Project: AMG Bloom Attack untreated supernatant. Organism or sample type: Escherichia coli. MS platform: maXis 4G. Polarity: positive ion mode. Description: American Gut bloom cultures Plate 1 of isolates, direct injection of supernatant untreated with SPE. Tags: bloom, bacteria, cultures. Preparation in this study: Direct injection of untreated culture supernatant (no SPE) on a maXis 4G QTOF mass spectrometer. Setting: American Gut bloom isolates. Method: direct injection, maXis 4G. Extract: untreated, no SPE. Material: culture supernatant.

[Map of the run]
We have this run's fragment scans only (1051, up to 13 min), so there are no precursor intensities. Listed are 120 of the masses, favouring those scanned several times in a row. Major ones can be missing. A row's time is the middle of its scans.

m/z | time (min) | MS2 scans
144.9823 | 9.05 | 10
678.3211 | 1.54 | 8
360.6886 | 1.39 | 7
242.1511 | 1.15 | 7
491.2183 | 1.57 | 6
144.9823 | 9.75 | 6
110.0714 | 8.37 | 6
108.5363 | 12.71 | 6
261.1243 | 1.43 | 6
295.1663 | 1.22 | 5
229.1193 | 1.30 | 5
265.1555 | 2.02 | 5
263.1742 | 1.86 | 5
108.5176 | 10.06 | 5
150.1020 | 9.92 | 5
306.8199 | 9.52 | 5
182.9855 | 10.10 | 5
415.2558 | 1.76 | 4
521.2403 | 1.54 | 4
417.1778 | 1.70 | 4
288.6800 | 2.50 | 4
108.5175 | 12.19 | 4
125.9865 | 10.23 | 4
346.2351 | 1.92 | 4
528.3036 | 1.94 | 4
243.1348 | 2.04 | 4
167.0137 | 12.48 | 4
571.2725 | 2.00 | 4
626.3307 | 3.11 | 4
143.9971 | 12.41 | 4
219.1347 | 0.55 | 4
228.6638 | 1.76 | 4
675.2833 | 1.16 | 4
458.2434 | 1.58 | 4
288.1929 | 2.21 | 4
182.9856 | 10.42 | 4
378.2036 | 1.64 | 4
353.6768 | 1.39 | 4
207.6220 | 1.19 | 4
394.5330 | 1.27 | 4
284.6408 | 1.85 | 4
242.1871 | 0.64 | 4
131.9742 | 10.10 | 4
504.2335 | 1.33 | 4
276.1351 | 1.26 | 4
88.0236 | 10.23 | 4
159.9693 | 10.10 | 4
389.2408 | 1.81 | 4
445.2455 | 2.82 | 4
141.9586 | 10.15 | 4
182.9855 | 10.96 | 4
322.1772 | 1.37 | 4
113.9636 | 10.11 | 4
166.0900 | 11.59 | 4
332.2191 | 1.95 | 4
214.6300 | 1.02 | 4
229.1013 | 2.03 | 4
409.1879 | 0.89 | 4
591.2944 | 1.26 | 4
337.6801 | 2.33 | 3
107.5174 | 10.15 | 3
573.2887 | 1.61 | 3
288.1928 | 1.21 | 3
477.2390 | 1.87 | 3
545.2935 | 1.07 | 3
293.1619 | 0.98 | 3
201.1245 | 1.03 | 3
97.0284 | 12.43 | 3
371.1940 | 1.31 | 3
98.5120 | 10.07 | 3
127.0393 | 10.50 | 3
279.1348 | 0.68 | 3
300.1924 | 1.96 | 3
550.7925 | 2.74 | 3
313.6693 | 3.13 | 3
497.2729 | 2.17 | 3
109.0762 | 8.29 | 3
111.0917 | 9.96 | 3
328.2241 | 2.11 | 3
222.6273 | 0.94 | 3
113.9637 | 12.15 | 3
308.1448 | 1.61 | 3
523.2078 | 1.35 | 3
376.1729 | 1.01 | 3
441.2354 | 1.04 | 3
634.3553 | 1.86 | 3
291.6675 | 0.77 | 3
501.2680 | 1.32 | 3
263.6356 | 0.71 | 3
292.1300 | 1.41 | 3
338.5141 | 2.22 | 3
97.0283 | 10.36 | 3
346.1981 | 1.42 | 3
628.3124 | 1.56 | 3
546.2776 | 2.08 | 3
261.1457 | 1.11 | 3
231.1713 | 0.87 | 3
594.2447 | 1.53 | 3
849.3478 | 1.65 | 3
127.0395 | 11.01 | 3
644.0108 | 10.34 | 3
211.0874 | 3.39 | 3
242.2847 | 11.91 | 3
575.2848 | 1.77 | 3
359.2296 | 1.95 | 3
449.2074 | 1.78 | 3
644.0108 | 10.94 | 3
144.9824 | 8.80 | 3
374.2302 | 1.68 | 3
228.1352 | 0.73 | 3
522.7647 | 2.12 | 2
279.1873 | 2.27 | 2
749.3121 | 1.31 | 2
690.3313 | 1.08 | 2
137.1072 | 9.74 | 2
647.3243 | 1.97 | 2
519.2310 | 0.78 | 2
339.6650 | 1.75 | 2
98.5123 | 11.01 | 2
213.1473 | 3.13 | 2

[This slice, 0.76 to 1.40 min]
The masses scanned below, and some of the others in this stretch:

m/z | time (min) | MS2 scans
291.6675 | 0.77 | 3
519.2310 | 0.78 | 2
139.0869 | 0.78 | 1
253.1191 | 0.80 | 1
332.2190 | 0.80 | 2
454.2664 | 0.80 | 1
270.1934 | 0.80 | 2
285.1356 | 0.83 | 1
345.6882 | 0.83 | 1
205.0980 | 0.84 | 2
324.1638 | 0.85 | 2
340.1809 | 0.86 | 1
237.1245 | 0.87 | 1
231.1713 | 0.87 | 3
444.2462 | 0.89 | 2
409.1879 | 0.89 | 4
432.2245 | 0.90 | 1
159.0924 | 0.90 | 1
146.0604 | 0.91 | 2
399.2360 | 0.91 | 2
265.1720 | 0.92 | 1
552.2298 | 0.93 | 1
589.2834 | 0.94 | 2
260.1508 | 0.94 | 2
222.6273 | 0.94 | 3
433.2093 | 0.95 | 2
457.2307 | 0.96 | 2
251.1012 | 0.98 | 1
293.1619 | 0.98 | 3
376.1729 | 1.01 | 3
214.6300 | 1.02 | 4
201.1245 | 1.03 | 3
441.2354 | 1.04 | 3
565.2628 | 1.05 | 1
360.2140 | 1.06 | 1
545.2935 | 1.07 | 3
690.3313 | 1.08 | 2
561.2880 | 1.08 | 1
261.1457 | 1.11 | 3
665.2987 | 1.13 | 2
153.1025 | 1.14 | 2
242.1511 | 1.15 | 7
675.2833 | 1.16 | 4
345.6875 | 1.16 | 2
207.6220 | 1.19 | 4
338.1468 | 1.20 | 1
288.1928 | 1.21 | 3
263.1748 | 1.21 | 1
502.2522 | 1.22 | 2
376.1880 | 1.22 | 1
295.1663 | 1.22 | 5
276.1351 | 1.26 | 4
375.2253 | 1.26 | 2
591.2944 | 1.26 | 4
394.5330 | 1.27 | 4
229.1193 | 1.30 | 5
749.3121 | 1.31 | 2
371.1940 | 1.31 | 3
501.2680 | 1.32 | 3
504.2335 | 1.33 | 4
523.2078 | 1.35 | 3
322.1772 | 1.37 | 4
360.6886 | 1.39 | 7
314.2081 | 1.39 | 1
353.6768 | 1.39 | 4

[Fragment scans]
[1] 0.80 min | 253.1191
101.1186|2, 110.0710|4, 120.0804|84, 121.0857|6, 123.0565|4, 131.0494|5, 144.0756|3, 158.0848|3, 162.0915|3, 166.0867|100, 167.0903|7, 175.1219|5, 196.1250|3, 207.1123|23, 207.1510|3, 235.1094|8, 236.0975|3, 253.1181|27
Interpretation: Tentatively Ser-phe, NC(CO)C(=O)NC(Cc1ccccc1)C(=O)O or a related isomer (C12H16N2O4, [M+H]+). (p = 0.64).
Peak formulas, by exact mass:
  120.0804: C8H10N+
  131.0494: C9H7O+
  166.0867: C9H12NO2+ (C3H5NO2 lost)
  207.1123: C11H15N2O2+ (CH2O2 lost)
  235.1094: C12H15N2O3+ (H2O lost)
  253.1181: C12H17N2O4+ precursor

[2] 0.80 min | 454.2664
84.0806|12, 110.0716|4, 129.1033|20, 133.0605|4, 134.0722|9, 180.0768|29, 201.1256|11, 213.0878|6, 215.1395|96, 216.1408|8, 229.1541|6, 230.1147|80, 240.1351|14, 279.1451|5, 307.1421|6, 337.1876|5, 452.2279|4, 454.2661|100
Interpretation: C21H36N5O6+; most likely C21H35N5O6 as [M+H]+. No structure assigned. This scan alone may not settle the call. (p = 0.72).
Peak formulas, by exact mass:
  84.0806: C5H10N+
  129.1033: C6H13N2O+
  134.0722: C7H8N3+
  180.0768: C8H10N3O2+
  201.1256: C12H15N3+•
  213.0878: C9H13N2O4+
  215.1395: C10H19N2O3+
  229.1541: C11H21N2O3+
  230.1147: C9H16N3O4+
  240.1351: C11H18N3O3+
  279.1451: C13H19N4O3+
  337.1876: C16H25N4O4+
  454.2661: C21H36N5O6+ precursor

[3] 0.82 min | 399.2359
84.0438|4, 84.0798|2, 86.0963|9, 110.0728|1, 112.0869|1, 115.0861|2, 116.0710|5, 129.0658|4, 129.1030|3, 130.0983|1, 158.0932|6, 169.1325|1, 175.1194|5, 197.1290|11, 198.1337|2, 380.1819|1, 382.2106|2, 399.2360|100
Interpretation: C17H31N6O5+; most likely C17H30N6O5 as [M+H]+. No structure assigned. (p = 0.94). Likely class: Polypeptides.
Peak formulas, by exact mass:
  84.0438: C4H6NO+
  86.0963: C5H12N+
  112.0869: C5H10N3+
  115.0861: C5H11N2O+
  116.0710: C5H10NO2+
  129.0658: C5H9N2O2+
  129.1030: C6H13N2O+
  130.0983: C5H12N3O+
  158.0932: C6H12N3O2+
  175.1194: C6H15N4O2+
  197.1290: C10H17N2O2+
  382.2106: C17H28N5O5+ (NH3 lost)
  399.2360: C17H31N6O5+ precursor
Structure candidates for C17H30N6O5 [M+H]+, most likely first:
  CC(C)CC(NC(=O)C1CCC(=O)N1)C(=O)NC(CCCN=C(N)N)C(=O)O: 0.13
  Pyroglutamylisoleucylarginine, CCC(C)C(NC(=O)C1CCC(=O)N1)C(=O)NC(CCCN=C(N)N)C(=O)O: 0.08
  other: 0.79

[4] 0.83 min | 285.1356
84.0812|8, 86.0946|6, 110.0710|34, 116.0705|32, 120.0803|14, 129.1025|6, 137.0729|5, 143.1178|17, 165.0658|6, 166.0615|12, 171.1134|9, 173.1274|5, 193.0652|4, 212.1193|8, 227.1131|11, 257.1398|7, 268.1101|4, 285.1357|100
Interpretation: Tentatively CYCLO(-HIS-PHE), O=C1NC(Cc2cnc[nH]2)C(=O)NC1Cc1ccccc1 or a related isomer (C15H16N4O2, [M+H]+). (p = 0.59).
Peak formulas, by exact mass:
  84.0812: C5H10N+
  110.0710: C5H8N3+
  116.0705: C5H10NO2+
  120.0803: C8H10N+
  165.0658: C8H9N2O2+
  166.0615: C7H8N3O2+
  212.1193: C13H14N3+ (C2H3NO2 lost)
  257.1398: C14H17N4O+ (CO lost)
  268.1101: C15H14N3O2+ (NH3 lost)
  285.1357: C15H17N4O2+ precursor

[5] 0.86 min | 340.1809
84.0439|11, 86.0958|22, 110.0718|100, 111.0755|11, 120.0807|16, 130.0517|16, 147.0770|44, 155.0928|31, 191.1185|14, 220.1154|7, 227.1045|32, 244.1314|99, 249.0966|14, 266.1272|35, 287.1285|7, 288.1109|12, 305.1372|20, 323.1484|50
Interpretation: Small ions: 120.0807 C8H10N+, 86.0958 C5H12N+, 84.0439 C4H6NO+.

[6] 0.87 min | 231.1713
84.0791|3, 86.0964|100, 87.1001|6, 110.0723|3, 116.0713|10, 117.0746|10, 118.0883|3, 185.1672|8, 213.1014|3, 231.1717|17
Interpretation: C11H23N2O3+; most likely C11H22N2O3 as [M+H]+. No structure assigned. This scan alone may not settle the call. (p = 0.93).
Peak formulas, by exact mass:
  86.0964: C5H12N+
  116.0713: C5H10NO2+
  231.1717: C11H23N2O3+ precursor
Structure candidates for C11H22N2O3 [M+H]+, most likely first:
  Valylleucine, CC(C)CC(NC(=O)C(N)C(C)C)C(=O)O: 0.07
  ValylIsoleucine, CCC(C)C(NC(=O)C(N)C(C)C)C(=O)O: 0.06
  Leucylvaline, CC(C)CC(N)C(=O)NC(C(=O)O)C(C)C: 0.05
  CCCCNCC(=O)NC(C(=O)O)C(C)C: 0.03
  2-(5-aminopentanoylamino)-4-methylpentanoic acid, CC(C)CC(NC(=O)CCCCN)C(=O)O: 0.03
  other: 0.76

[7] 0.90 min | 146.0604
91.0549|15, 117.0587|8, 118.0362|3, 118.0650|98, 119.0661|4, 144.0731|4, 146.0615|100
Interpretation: Ion formula C9H8NO+; adduct and structure open. This scan alone may not settle the call. (p = 0.98).
Peak formulas, by exact mass:
  91.0549: C7H7+ (C2HNO lost)
  118.0650: C8H8N+ (CO lost)
  146.0615: C9H8NO+ precursor

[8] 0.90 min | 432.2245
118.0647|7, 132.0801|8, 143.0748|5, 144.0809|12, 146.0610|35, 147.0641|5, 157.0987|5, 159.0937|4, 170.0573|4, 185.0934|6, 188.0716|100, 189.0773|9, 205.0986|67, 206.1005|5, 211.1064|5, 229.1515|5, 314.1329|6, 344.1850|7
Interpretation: Tentatively CC(C)CC(NC(=O)C(N)CC(N)=O)C(=O)NC(Cc1c[nH]c2ccccc12)C(=O)O or a related isomer (C21H29N5O5, [M+H]+). (p = 0.52). Likely class: Polypeptides.
Peak formulas, by exact mass:
  118.0647: C8H8N+
  132.0801: C9H10N+
  144.0809: C10H10N+
  146.0610: C9H8NO+
  185.0934: C8H13N2O3+
  188.0716: C11H10NO2+
  205.0986: C11H13N2O2+
Structure candidates for C21H29N5O5 [M+H]+, most likely first:
  CC(C)CC(NC(=O)C(N)CC(N)=O)C(=O)NC(Cc1c[nH]c2ccccc12)C(=O)O: 0.23
  CCC(C)C(NC(=O)C(N)CC(N)=O)C(=O)NC(Cc1c[nH]c2ccccc12)C(=O)O: 0.07
  other: 0.70

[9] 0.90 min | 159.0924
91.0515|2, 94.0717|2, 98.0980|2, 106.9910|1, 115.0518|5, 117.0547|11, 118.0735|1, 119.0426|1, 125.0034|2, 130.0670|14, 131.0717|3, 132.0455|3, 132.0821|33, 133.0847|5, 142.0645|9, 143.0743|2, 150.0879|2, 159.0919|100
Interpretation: Best ion formula, uncertain: C10H11N2+. This scan alone may not settle the call.

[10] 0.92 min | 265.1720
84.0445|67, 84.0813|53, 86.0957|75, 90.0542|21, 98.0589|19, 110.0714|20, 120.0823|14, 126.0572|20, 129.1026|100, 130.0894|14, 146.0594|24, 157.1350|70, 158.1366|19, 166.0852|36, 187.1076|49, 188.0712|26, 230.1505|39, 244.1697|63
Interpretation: Small ions: 86.0957 C5H12N+, 84.0813 C5H10N+.

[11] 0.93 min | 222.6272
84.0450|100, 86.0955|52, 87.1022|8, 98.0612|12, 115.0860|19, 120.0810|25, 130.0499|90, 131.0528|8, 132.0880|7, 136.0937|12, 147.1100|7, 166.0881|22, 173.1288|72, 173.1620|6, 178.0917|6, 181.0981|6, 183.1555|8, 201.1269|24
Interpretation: No confident match or formula.

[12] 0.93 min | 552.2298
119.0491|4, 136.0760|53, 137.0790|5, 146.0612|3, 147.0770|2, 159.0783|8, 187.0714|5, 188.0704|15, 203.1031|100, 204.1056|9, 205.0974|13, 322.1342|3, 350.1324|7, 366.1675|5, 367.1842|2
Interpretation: Tentatively CC(NC(=O)C(N)CC(=O)O)C(=O)NC(Cc1ccc(O)cc1)C(=O)N1CCCC1C(=O)NC(CO)C(=O)O or a related isomer (C24H33N5O10, [M+H]+). (p = 0.53).
Peak formulas, by exact mass:
  136.0760: C8H10NO+
  187.0714: C7H11N2O4+
  188.0704: C11H10NO2+
  203.1031: C8H15N2O4+
  205.0974: C11H13N2O2+
  350.1324: C11H20N5O8+
  366.1675: C17H24N3O6+

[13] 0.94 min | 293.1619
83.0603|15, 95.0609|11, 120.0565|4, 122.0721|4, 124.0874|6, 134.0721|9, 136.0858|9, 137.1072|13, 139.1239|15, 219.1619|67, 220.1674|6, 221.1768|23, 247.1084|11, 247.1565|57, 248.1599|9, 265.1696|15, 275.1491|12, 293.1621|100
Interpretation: Ion formula C14H21N4O3+; adduct and structure open. (p = 0.99).
Peak formulas, by exact mass:
  83.0603: C4H7N2+
  95.0609: C5H7N2+
  120.0565: C6H6N3+
  122.0721: C6H8N3+
  124.0874: C6H10N3+
  134.0721: C7H8N3+
  137.1072: C8H13N2+
  139.1239: C8H15N2+
  221.1768: C12H21N4+ (C2O3 lost)
  247.1084: C13H15N2O3+ (CH6N2 lost)
  247.1565: C13H19N4O+ (CH2O2 lost)
  275.1491: C14H19N4O2+ (H2O lost)
  293.1621: C14H21N4O3+ precursor
Structure candidates for C14H20N4O3 [M+H]+, most likely first:
  CC(C)CC1NC=CN(C(Cc2cnc[nH]2)C(=O)O)C1=O (in silico): 0.10
  other: 0.90

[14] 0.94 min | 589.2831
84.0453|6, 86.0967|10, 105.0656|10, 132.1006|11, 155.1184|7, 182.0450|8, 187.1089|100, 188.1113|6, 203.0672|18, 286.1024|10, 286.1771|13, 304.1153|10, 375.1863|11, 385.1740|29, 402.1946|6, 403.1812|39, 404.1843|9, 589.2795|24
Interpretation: C24H41N6O11+; most likely C24H40N6O11 as [M+H]+. No structure assigned. (p = 0.88).
Peak formulas, by exact mass:
  84.0453: C4H6NO+
  86.0967: C5H12N+
  105.0656: C3H9N2O2+
  155.1184: C8H15N2O+
  182.0450: C8H8NO4+
  187.1089: C8H15N2O3+
  286.1771: C13H24N3O4+
  304.1153: C11H18N3O7+
  589.2795: C24H41N6O11+ precursor
Structure candidates for C24H40N6O11 [M+H]+, most likely first:
  CC(NC(=O)C1CCCN1C(=O)C(NC(=O)C(NC(=O)C(CC(=O)O)NC(=O)C(N)CO)C(C)O)C(C)C)C(=O)O (in silico): 0.11
  other: 0.89

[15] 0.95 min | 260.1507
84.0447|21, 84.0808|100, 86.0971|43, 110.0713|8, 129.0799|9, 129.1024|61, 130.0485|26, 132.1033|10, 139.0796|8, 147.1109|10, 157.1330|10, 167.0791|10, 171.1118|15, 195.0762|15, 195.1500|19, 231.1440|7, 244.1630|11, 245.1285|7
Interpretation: Best ion formula, uncertain: C12H22NO5+. The call may need more than this one scan. (p = 0.66).
Peak formulas, by exact mass:
  84.0447: C4H6NO+
  84.0808: C5H10N+
  86.0971: C5H12N+

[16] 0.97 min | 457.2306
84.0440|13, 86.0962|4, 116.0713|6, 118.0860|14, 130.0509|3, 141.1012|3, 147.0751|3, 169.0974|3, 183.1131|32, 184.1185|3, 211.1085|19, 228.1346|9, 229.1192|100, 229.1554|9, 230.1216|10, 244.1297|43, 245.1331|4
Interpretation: Tentatively Pyroglutamylvaline, CC(C)C(NC(=O)C1CCC(=O)N1)C(=O)O or a related isomer (C10H16N2O4, [2M+H]+). (p = 0.53). Likely class: Carboxylic acids and derivatives. This ion alone may not settle the call.
Peak formulas, by exact mass:
  84.0440: C4H6NO+
  116.0713: C5H10NO2+
  118.0860: C5H12NO2+
  183.1131: C9H15N2O2+
  211.1085: C10H15N2O3+
  228.1346: C10H18N3O3+
  229.1192: C10H17N2O4+
  229.1554: C11H21N2O3+
  244.1297: C10H18N3O4+

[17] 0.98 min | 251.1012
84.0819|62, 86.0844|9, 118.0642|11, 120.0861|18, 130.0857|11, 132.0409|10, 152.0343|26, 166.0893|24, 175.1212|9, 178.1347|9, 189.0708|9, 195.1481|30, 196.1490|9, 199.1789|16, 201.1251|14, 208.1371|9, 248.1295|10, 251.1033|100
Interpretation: Appears at about the same time as scan 16, and the two masses fit one molecule, C10H16N2O4, as [2M+H]+ there and [M+Na]+ here. From this scan alone: Small ions: 84.0819 C5H10N+.

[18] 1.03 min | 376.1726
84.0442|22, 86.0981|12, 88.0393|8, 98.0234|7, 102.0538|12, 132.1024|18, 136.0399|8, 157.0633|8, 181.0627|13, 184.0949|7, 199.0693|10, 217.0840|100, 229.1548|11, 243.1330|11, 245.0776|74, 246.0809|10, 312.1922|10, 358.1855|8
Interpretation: Ion formula C15H26N3O8+; adduct and structure open. (p = 0.95).
Peak formulas, by exact mass:
  84.0442: C4H6NO+
  88.0393: C3H6NO2+
  98.0234: C4H4NO2+
  132.1024: C6H14NO2+
  136.0399: C7H6NO2+
  181.0627: C11H7N3+•
  229.1548: C11H21N2O3+
  243.1330: C11H19N2O4+
  245.0776: C9H13N2O6+

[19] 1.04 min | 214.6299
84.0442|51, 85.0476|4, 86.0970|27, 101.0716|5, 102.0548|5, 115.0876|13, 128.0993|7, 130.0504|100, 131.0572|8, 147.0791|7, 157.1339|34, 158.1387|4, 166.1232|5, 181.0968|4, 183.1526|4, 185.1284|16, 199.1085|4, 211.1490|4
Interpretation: No confident match or formula.

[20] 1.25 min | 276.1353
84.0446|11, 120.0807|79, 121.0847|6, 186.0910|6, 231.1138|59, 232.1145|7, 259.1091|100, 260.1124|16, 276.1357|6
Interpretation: Ion formula C14H18N3O3+; adduct and structure open. (p = 1.00). Likely class: Carboxylic acids and derivatives.
Peak formulas, by exact mass:
  84.0446: C4H6NO+
  120.0807: C8H10N+
  186.0910: C12H12NO+ (C2H6N2O2 lost)
  231.1138: C13H15N2O2+ (CH3NO lost)
  259.1091: C14H15N2O3+ (NH3 lost)
  276.1357: C14H18N3O3+ precursor

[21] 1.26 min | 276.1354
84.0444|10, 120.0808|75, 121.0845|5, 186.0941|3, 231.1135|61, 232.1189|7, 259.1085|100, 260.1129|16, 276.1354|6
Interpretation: Ion formula C14H18N3O3+; adduct and structure open. (p = 1.00).
Peak formulas, by exact mass:
  84.0444: C4H6NO+
  120.0808: C8H10N+
  231.1135: C13H15N2O2+ (CH3NO lost)
  259.1085: C14H15N2O3+ (NH3 lost)
  276.1354: C14H18N3O3+ precursor

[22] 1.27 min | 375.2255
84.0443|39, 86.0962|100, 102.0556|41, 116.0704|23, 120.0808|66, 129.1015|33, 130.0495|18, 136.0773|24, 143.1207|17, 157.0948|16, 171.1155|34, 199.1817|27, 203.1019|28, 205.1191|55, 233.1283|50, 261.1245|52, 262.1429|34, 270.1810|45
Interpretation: C16H31N4O6+; most likely C16H30N4O6 as [M+H]+. No structure assigned. (p = 0.92).
Peak formulas, by exact mass:
  84.0443: C4H6NO+
  86.0962: C5H12N+
  102.0556: C4H8NO2+
  116.0704: C5H10NO2+
  120.0808: C8H10N+
  129.1015: C6H13N2O+
  130.0495: C5H8NO3+
  199.1817: C11H23N2O+
  203.1019: C8H15N2O4+
  205.1191: C8H17N2O4+
  233.1283: C13H17N2O2+
  261.1245: C14H17N2O3+
  270.1810: C13H24N3O3+

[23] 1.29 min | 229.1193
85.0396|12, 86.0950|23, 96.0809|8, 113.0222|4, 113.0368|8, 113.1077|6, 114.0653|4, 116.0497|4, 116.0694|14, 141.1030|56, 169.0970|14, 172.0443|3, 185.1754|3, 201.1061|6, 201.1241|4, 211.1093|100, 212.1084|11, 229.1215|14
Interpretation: Ion formula C10H17N2O4+; adduct and structure open. (p = 0.91).
Peak formulas, by exact mass:
  85.0396: C3H5N2O+
  96.0809: C6H10N+
  113.1077: C6H13N2+
  116.0497: C8H6N+
  141.1030: C7H13N2O+ (C3H4O3 lost)
  169.0970: C8H13N2O2+ (C2H4O2 lost)
  201.1241: C9H17N2O3+ (CO lost)
  211.1093: C10H15N2O3+ (H2O lost)

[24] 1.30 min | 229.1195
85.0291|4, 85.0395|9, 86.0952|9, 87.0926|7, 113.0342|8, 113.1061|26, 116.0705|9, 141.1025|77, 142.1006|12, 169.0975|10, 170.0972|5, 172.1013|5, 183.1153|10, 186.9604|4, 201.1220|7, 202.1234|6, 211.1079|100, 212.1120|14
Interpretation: C10H17N2O4+; most likely C10H16N2O4 as [M+H]+. No structure assigned. (p = 0.94).
Peak formulas, by exact mass:
  85.0291: C4H5O2+
  85.0395: C3H5N2O+
  87.0926: C4H11N2+
  113.0342: C4H5N2O2+
  116.0705: C5H10NO2+
  141.1025: C7H13N2O+ (C3H4O3 lost)
  169.0975: C8H13N2O2+ (C2H4O2 lost)
  211.1079: C10H15N2O3+ (H2O lost)
Structure candidates for C10H16N2O4 [M+H]+, most likely first:
  CC(C)CC1NC(=O)C(CC(=O)O)NC1=O: 0.20
  2-(5-butan-2-yl-3,6-dioxopiperazin-2-yl)acetic acid, CCC(C)C1NC(=O)C(CC(=O)O)NC1=O (in silico): 0.04
  other: 0.76

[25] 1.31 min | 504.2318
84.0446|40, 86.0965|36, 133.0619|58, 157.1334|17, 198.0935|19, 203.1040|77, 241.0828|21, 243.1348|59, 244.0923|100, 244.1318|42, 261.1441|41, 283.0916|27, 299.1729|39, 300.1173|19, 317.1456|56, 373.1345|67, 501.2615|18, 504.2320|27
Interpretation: C20H34N5O10+; most likely C20H33N5O10 as [M+H]+. No structure assigned. (p = 0.97).
Peak formulas, by exact mass:
  84.0446: C4H6NO+
  86.0965: C5H12N+
  133.0619: C4H9N2O3+
  157.1334: C8H17N2O+
  203.1040: C8H15N2O4+
  241.0828: C10H13N2O5+
  243.1348: C11H19N2O4+
  244.0923: C9H14N3O5+
  261.1441: C11H21N2O5+
  299.1729: C13H23N4O4+
  373.1345: C14H21N4O8+
  504.2320: C20H34N5O10+ precursor

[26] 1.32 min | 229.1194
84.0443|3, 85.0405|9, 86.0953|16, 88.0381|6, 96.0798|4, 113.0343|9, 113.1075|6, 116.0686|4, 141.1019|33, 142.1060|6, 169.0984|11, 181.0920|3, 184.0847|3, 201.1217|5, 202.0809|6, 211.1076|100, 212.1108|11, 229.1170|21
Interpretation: C10H17N2O4+; most likely C10H16N2O4 as [M+H]+. No structure assigned. (p = 0.95).
Peak formulas, by exact mass:
  85.0405: C3H5N2O+
  113.0343: C4H5N2O2+
  113.1075: C6H13N2+
  141.1019: C7H13N2O+ (C3H4O3 lost)
  169.0984: C8H13N2O2+ (C2H4O2 lost)
  211.1076: C10H15N2O3+ (H2O lost)
  229.1170: C10H17N2O4+ precursor
Structure candidates for C10H16N2O4 [M+H]+, most likely first:
  CC(C)CC1NC(=O)C(CC(=O)O)NC1=O: 0.20
  2-(5-butan-2-yl-3,6-dioxopiperazin-2-yl)acetic acid, CCC(C)C1NC(=O)C(CC(=O)O)NC1=O (in silico): 0.04
  other: 0.76

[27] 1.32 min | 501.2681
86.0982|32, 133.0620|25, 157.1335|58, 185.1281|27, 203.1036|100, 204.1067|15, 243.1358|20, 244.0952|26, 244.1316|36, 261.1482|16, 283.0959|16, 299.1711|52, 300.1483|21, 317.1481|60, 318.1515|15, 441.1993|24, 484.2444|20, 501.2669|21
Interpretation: C21H37N6O8+; most likely C21H36N6O8 as [M+H]+. No structure assigned. (p = 0.94).
Peak formulas, by exact mass:
  133.0620: C4H9N2O3+
  157.1335: C8H17N2O+
  185.1281: C9H17N2O2+
  261.1482: C16H21O3+
  441.1993: C19H29N4O8+ (C2H8N2 lost)
  501.2669: C21H37N6O8+ precursor

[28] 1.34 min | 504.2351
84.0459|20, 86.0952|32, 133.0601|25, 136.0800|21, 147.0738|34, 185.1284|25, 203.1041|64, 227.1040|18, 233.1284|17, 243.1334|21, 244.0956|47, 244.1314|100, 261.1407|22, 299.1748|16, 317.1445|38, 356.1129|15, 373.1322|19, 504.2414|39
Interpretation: C20H34N5O10+; most likely C20H33N5O10 as [M+H]+. No structure assigned. (p = 0.93).
Peak formulas, by exact mass:
  133.0601: C4H9N2O3+
  185.1284: C9H17N2O2+
  203.1041: C8H15N2O4+
  227.1040: C10H15N2O4+
  233.1284: C13H17N2O2+
  243.1334: C11H19N2O4+
  261.1407: C18H17N2+
  299.1748: C18H23N2O2+

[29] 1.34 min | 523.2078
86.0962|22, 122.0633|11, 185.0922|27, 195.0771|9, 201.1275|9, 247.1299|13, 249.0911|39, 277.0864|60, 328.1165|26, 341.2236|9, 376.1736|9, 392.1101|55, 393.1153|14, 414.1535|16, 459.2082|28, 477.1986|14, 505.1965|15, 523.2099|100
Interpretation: C20H35N4O10S+; most likely C20H34N4O10S as [M+H]+. No structure assigned. (p = 0.92).
Peak formulas, by exact mass:
  86.0962: C5H12N+
  122.0633: C4H12NOS+
  185.0922: C8H13N2O3+
  195.0771: C9H11N2O3+
  201.1275: C14H17O+
  247.1299: C10H19N2O5+
  459.2082: C19H31N4O9+ (CH4OS lost)
  505.1965: C20H33N4O9S+ (H2O lost)
  523.2099: C20H35N4O10S+ precursor

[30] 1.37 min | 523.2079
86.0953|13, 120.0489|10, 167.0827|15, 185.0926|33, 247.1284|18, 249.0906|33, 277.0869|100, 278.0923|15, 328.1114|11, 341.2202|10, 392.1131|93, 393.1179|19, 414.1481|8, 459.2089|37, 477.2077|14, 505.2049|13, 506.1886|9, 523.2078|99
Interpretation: C20H35N4O10S+; most likely C20H34N4O10S as [M+H]+. No structure assigned. (p = 0.92).
Peak formulas, by exact mass:
  120.0489: C4H10NOS+
  167.0827: C8H11N2O2+
  185.0926: C8H13N2O3+
  328.1114: C17H18N3O2S+
  392.1131: C14H22N3O8S+
  459.2089: C19H31N4O9+ (CH4OS lost)
  523.2078: C20H35N4O10S+ precursor

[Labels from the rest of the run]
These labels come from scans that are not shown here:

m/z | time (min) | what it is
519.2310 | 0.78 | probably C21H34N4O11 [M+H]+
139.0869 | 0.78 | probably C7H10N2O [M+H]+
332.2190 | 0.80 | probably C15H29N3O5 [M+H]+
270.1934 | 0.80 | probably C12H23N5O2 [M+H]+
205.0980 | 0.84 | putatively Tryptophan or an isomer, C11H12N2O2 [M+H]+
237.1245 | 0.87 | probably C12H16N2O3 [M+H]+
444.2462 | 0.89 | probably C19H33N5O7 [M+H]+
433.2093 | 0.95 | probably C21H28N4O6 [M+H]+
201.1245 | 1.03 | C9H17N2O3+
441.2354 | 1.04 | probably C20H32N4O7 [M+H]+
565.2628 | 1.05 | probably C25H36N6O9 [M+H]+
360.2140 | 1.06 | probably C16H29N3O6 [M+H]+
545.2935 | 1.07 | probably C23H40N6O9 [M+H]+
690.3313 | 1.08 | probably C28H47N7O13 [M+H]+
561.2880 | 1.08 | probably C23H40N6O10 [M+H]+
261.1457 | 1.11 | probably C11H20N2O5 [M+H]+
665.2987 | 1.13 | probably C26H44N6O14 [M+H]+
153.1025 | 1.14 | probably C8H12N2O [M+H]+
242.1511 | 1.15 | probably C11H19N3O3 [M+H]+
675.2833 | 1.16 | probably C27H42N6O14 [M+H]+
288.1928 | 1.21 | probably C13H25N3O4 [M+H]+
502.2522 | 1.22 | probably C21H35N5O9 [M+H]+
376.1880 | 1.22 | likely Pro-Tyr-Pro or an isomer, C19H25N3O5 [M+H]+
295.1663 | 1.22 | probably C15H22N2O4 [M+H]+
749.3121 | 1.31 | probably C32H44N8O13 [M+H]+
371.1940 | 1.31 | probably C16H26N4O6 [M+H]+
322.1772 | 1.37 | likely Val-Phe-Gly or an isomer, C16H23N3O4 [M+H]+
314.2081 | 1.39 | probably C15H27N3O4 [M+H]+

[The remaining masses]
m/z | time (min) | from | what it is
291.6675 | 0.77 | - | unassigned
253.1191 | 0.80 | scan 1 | tentatively Ser-phe or an isomer, C12H16N2O4 [M+H]+
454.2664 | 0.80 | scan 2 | probably C21H35N5O6 [M+H]+
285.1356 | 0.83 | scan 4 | tentatively CYCLO(-HIS-PHE) or an isomer, C15H16N4O2 [M+H]+
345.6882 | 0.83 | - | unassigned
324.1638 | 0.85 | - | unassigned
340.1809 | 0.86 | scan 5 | unassigned
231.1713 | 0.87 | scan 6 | probably C11H22N2O3 [M+H]+
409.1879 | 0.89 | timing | probably [2M+H]+ of the molecule that gives 205.0980 (putatively Tryptophan or an isomer)
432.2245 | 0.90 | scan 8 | tentatively CC(C)CC(NC(=O)C(N)CC(N)=O)C(=O)NC(Cc1c[nH]c2ccccc12)C(=O)O or an isomer, C21H29N5O5 [M+H]+
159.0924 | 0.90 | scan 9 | tentatively C10H11N2+
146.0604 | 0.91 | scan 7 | probably C9H8NO+
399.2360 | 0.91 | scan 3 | probably C17H30N6O5 [M+H]+
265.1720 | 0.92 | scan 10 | unassigned
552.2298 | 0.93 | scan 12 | tentatively CC(NC(=O)C(N)CC(=O)O)C(=O)NC(Cc1ccc(O)cc1)C(=O)N1CCCC1C(=O)NC(CO)C(=O)O or an isomer, C24H33N5O10 [M+H]+
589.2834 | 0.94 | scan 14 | probably C24H40N6O11 [M+H]+
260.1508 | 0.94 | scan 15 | tentatively C12H22NO5+
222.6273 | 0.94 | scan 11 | unassigned
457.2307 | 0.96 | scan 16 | tentatively Pyroglutamylvaline or an isomer, C10H16N2O4 [2M+H]+
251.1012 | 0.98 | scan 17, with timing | probably [M+Na]+ of the molecule that gives 457.2307 (tentatively Pyroglutamylvaline or an isomer)
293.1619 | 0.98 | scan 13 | C14H21N4O3+
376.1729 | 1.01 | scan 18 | C15H26N3O8+
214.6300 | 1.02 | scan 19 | unassigned
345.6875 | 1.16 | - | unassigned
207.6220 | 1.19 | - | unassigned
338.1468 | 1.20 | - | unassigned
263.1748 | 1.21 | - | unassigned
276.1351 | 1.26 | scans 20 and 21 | C14H18N3O3+
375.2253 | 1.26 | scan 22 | probably C16H30N4O6 [M+H]+
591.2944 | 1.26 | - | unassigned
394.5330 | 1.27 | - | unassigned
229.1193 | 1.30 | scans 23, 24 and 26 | probably C10H16N2O4 [M+H]+
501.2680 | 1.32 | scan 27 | probably C21H36N6O8 [M+H]+
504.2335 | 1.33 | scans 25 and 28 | probably C20H33N5O10 [M+H]+
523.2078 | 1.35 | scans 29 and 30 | probably C20H34N4O10S [M+H]+
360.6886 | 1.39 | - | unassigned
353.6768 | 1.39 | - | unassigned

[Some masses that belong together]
- At 0.84 min, 2 masses probably come from one molecule, putatively Tryptophan or an isomer (C11H12N2O2): 205.0980 [M+H]+ and 409.1879 [2M+H]+.
- At 0.96 min, 2 masses probably come from one molecule, tentatively Pyroglutamylvaline or an isomer (C10H16N2O4): 457.2307 [2M+H]+ and 251.1012 [M+Na]+.